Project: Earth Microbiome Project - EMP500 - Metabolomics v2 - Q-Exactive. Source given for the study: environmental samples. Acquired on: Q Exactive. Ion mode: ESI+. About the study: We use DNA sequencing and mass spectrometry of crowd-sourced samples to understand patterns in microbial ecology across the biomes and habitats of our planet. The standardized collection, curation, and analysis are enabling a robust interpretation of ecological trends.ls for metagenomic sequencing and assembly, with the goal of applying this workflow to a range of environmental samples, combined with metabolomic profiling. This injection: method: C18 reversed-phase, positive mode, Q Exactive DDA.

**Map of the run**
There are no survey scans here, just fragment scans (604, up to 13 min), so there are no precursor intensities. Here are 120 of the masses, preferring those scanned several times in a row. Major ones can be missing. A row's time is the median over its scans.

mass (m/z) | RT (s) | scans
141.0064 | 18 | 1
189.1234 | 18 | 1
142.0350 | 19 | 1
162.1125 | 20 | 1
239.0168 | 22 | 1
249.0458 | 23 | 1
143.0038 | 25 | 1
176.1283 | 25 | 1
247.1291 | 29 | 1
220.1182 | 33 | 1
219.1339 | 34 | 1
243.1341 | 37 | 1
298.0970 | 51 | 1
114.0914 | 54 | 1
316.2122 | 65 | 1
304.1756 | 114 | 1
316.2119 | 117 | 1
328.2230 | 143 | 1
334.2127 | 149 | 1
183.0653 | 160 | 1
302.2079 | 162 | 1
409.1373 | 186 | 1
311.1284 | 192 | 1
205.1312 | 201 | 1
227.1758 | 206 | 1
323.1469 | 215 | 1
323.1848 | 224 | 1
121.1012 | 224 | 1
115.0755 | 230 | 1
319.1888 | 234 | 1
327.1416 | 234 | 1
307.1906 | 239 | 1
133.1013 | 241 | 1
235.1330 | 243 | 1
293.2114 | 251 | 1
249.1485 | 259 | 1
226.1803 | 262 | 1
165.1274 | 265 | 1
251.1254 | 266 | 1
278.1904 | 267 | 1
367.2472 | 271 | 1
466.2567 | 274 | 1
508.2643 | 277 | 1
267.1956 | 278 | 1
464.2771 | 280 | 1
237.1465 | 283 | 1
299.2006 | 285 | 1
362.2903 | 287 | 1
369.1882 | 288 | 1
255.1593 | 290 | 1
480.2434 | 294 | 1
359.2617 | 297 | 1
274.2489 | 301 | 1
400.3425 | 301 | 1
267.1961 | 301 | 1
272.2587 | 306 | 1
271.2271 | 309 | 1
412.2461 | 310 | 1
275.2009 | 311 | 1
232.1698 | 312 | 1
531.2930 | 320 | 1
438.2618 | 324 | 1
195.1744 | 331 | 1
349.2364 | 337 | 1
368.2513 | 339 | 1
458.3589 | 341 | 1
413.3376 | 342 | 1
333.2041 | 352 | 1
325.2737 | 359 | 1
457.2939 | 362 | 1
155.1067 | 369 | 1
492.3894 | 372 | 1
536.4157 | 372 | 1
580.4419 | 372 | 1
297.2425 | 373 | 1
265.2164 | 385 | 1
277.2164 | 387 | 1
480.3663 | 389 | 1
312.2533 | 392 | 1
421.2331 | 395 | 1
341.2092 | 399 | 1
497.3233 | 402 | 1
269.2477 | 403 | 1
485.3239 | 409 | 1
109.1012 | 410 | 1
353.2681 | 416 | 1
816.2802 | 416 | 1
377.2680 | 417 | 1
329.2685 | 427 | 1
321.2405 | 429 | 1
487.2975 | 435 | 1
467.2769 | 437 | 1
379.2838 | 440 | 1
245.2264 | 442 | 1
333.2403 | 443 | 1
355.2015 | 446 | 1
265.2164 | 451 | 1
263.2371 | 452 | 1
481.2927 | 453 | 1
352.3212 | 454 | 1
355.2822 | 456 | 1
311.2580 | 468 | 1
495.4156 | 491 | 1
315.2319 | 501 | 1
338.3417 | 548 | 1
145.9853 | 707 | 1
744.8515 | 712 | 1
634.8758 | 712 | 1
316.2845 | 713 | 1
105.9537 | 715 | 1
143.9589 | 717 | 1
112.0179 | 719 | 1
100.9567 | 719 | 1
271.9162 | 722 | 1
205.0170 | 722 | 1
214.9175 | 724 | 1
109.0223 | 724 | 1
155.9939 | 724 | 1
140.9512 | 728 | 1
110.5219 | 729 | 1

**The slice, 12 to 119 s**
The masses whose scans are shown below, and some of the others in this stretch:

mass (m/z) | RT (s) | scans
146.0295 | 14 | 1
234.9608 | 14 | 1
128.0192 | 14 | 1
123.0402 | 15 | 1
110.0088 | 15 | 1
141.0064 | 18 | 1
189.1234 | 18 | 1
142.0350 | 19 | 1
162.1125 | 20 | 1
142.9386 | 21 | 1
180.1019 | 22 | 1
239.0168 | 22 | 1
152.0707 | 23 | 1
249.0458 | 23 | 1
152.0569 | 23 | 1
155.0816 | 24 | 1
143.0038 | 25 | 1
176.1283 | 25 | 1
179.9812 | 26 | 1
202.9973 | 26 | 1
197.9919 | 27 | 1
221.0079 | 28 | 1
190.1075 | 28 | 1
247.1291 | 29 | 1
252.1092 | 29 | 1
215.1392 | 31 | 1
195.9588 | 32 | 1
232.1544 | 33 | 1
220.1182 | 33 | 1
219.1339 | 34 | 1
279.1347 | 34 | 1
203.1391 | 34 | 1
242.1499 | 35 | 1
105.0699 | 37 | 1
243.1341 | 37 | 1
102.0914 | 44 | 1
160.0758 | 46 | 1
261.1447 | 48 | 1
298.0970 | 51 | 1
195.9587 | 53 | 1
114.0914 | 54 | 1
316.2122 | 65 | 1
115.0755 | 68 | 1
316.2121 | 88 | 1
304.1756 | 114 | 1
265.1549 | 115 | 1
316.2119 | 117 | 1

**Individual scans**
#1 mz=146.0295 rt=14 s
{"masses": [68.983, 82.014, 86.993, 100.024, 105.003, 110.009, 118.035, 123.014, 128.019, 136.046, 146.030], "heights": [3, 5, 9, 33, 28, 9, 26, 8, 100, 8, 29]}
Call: Likely magnesium adduct ion: MgC3H8NO4+.

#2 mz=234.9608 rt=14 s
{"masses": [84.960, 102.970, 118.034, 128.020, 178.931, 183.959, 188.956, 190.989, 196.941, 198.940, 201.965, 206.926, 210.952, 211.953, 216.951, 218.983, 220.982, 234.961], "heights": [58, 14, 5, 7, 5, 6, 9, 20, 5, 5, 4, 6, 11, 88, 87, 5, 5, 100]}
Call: Reads as inorganic or metal-containing ion.

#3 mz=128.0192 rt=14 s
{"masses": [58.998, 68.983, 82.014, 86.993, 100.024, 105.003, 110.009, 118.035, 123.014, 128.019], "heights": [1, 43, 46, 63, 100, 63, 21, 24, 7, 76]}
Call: Likely magnesium adduct ion: MgC3H6NO3+.

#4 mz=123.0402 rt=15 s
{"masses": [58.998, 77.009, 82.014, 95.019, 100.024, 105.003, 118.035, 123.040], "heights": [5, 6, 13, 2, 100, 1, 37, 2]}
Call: Likely magnesium adduct ion: MgC4H7N2O+.

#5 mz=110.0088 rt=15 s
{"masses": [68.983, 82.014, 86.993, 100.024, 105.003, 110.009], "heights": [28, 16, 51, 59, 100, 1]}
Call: Likely magnesium adduct ion: MgC3H4NO2+.

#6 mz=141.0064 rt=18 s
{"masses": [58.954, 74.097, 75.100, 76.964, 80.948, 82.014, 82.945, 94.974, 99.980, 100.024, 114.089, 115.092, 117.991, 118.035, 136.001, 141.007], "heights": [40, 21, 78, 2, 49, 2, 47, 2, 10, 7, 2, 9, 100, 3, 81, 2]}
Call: Likely magnesium adduct ion: MgC4H6N2Cl+.

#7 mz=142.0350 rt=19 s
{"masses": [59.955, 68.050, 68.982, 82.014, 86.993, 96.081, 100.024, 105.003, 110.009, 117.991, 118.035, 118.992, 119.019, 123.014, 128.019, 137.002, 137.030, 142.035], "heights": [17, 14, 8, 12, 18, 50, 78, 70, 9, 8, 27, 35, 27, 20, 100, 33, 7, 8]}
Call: Likely magnesium adduct ion: MgC4H8NO3+.

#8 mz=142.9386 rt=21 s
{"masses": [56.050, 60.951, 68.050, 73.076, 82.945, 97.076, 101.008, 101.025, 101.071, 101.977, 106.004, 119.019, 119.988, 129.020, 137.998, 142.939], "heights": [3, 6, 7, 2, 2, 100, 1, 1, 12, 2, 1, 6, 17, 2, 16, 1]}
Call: No confident match or formula.

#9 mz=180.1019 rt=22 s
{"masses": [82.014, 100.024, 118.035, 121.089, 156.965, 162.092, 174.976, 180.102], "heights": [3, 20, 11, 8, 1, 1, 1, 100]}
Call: The ion is C10H14NO2+. This scan alone may not settle the call.

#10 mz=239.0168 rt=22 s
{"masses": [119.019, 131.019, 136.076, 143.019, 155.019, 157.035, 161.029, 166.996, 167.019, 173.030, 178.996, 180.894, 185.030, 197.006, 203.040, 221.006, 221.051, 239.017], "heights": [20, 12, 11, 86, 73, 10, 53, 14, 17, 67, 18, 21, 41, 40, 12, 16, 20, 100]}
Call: Neutral losses: H2O to 221.006, HCl to 203.040, C2H2O to 197.006, C2H4O2 to 178.996.

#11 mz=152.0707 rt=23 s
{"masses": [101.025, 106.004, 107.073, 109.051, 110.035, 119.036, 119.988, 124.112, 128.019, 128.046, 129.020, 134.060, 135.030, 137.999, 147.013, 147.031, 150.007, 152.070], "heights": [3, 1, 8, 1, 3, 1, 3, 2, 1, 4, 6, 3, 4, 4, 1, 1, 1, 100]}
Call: Likely formula C8H9NO2 ([M+H]+, ion C8H10NO2+).

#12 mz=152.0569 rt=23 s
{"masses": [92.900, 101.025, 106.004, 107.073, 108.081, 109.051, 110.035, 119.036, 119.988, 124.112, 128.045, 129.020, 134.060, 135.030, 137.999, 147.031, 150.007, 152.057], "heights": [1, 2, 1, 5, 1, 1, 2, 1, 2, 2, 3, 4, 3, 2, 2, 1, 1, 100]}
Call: Tentative composition C5H6N5O+.

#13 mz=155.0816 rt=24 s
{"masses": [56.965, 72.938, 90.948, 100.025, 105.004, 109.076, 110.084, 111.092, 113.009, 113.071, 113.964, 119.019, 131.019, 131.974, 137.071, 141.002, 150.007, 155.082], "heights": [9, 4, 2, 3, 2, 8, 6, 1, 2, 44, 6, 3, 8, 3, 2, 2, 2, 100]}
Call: Likely formula C7H10N2O2 ([M+H]+, ion C7H11N2O2+).
Peaks: m/z 109.076 C6H9N2+ loss of CH2O2; m/z 113.071 C5H9N2O+ loss of C2H2O; m/z 137.071 C7H9N2O+ loss of H2O; m/z 155.082 C7H11N2O2+ precursor

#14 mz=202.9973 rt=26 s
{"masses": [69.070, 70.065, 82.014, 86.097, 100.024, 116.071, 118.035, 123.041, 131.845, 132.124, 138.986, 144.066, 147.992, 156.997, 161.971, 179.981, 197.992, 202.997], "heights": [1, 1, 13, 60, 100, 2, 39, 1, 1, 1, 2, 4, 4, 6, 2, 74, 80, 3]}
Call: Likely magnesium adduct ion: MgC4H7N2O4S+.

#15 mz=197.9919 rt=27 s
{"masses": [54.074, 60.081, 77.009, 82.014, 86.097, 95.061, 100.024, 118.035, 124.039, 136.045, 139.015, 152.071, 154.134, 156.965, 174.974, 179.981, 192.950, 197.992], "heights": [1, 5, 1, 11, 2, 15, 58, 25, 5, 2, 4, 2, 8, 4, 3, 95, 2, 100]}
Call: Neutral losses: H2O to 179.981, SO3 to 118.035.

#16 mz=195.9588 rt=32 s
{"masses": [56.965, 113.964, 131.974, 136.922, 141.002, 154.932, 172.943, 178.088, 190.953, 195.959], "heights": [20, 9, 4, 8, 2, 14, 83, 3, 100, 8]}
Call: Reads as inorganic or metal-containing ion.

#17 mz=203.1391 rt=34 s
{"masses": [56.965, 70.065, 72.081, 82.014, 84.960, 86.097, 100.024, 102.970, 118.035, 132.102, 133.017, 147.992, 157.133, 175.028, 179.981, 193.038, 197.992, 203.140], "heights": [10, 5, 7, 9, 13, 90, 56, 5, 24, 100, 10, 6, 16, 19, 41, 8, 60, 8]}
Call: Likely formula C9H18N2O3 ([M+H]+, ion C9H19N2O3+).

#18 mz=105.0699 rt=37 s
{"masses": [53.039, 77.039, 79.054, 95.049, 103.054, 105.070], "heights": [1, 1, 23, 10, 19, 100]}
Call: The ion is C8H9+.

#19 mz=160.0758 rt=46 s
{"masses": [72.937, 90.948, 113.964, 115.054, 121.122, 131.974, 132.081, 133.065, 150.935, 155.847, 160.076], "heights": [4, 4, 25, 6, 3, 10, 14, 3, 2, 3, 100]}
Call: The ion is C10H10NO+. This scan alone may not settle the call.

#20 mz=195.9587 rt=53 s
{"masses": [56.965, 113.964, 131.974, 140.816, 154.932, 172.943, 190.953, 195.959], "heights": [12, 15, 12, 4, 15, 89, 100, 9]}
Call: Reads as inorganic or metal-containing ion.

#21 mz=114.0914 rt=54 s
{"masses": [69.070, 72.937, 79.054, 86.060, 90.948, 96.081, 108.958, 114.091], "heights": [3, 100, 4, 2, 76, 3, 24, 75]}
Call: Tentative composition C6H12NO+. Some main peaks are unassigned, so the spectrum may be mixed.

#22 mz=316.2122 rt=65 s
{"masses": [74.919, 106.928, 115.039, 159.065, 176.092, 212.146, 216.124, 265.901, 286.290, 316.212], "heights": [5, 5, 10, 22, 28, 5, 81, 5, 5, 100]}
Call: [M+H]+ of C16H29NO5; best candidate, uncertain: COC(=O)CCC(=O)OCCN1C(C)(C)CC(O)CC1(C)C.
Peaks: m/z 115.039 C5H7O3+; m/z 159.065 C7H11O4+; m/z 176.092 C7H14NO4+; m/z 216.124 C10H18NO4+; m/z 316.212 C16H30NO5+ precursor
Possible structures for C16H29NO5 [M+H]+ (probability): 63% COC(=O)CCC(=O)OCCN1C(C)(C)CC(O)CC1(C)C; 6% C=C(CC(=O)OC)OOCCN1C(C)(C)CC(O)CC1(C)C; 3% COC(=O)CCC(=O)OCCN1C(C)(C)CCC(O)C1(C)C; 28% not listed

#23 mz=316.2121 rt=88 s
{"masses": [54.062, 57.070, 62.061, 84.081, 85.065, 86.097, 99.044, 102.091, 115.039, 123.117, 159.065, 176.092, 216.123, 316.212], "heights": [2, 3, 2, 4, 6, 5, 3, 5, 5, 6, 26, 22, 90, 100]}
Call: [M+H]+ of C16H29NO5; best candidate, uncertain: COC(=O)CCC(=O)OCCN1C(C)(C)CC(O)CC1(C)C.
Peaks: m/z 84.081 C5H10N+; m/z 85.065 C5H9O+; m/z 86.097 C5H12N+; m/z 102.091 C5H12NO+; m/z 115.039 C5H7O3+; m/z 123.117 C9H15+; m/z 159.065 C7H11O4+; m/z 176.092 C7H14NO4+; m/z 216.123 C10H18NO4+; m/z 316.212 C16H30NO5+ precursor
Possible structures for C16H29NO5 [M+H]+ (probability): 65% COC(=O)CCC(=O)OCCN1C(C)(C)CC(O)CC1(C)C; 6% C=C(CC(=O)OC)OOCCN1C(C)(C)CC(O)CC1(C)C; 3% COC(=O)CCC(=O)OCCN1C(C)(C)CCC(O)C1(C)C; 26% not listed

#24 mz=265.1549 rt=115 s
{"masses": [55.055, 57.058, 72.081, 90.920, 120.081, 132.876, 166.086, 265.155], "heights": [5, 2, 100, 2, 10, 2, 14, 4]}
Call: [M+H]+ of C14H20N2O3; probably Valylphenylalanine, CC(C)C(N)C(=O)NC(Cc1ccccc1)C(=O)O or a near isomer. Likely class: Carboxylic acids and derivatives.
Peaks: m/z 55.055 C4H7+; m/z 72.081 C4H10N+; m/z 120.081 C8H10N+; m/z 166.086 C9H12NO2+ loss of C5H9NO; m/z 265.155 C14H21N2O3+ precursor

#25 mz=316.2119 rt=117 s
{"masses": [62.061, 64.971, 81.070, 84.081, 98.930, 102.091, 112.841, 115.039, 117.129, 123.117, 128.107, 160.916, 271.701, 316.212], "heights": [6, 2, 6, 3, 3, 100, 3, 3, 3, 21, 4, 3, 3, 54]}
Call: Likely formula C16H29NO5 ([M+H]+, ion C16H30NO5+). Likely class: Fatty Acyls.
Peaks: m/z 62.061 C2H8NO+; m/z 81.070 C6H9+; m/z 102.091 C5H12NO+; m/z 123.117 C9H15+; m/z 128.107 C7H14NO+; m/z 316.212 C16H30NO5+ precursor
Possible structures for C16H29NO5 [M+H]+ (probability): 11% COC(=O)CCC(=O)OCCN1C(C)(C)CC(O)CC1(C)C; 3% CC1(C)CC(OC(=O)CCCC(=O)O)CC(C)(C)N1CCO (in silico); 3% COC(=O)CCC(=O)OC1CC(C)(C)N(CCO)C(C)(C)C1 (in silico); 83% not listed

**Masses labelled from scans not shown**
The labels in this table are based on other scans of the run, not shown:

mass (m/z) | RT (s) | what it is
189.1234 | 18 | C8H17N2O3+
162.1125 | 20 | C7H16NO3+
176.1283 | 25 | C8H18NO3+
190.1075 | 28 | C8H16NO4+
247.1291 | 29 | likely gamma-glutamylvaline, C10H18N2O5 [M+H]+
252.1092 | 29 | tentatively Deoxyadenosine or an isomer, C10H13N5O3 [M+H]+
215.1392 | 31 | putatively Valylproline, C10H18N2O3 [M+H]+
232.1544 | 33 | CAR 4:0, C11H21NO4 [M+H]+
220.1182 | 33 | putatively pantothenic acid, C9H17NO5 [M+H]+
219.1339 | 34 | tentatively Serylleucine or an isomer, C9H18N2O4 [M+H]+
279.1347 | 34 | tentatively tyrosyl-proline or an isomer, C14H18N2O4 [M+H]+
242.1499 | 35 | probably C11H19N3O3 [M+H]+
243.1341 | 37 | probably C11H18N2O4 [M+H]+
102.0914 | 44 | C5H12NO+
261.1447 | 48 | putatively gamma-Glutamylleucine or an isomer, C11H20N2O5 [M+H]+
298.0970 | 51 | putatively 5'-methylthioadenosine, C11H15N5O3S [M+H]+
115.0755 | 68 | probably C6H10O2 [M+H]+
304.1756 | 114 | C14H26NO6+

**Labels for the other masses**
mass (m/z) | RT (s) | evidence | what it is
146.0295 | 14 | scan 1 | probably a magnesium adduct ion
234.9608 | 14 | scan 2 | probably an inorganic or metal-containing ion
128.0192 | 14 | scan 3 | probably a magnesium adduct ion
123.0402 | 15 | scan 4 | probably a magnesium adduct ion
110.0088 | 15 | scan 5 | probably a magnesium adduct ion
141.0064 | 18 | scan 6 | probably a magnesium adduct ion
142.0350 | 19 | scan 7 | probably a magnesium adduct ion
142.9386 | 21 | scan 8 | unassigned
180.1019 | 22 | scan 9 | probably C10H14NO2+
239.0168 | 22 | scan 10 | unassigned
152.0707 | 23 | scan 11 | probably C8H9NO2 [M+H]+
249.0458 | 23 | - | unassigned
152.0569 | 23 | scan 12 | tentatively C5H6N5O+
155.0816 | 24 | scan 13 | probably C7H10N2O2 [M+H]+
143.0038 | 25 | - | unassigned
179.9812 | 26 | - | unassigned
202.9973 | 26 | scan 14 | probably a magnesium adduct ion
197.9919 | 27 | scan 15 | unassigned
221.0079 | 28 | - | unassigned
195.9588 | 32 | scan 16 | probably an inorganic or metal-containing ion
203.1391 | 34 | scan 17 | probably C9H18N2O3 [M+H]+
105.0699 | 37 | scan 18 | probably C8H9+
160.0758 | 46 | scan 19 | probably C10H10NO+
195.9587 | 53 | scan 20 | probably an inorganic or metal-containing ion
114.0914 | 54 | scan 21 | tentatively C6H12NO+ (the spectrum may be mixed)
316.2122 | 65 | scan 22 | tentatively COC(=O)CCC(=O)OCCN1C(C)(C)CC(O)CC1(C)C, C16H29NO5 [M+H]+, usually a lab contaminant
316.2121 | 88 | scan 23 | tentatively COC(=O)CCC(=O)OCCN1C(C)(C)CC(O)CC1(C)C, C16H29NO5 [M+H]+, usually a lab contaminant
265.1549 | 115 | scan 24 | likely Valylphenylalanine or an isomer, C14H20N2O3 [M+H]+
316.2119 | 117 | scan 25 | probably C16H29NO5 [M+H]+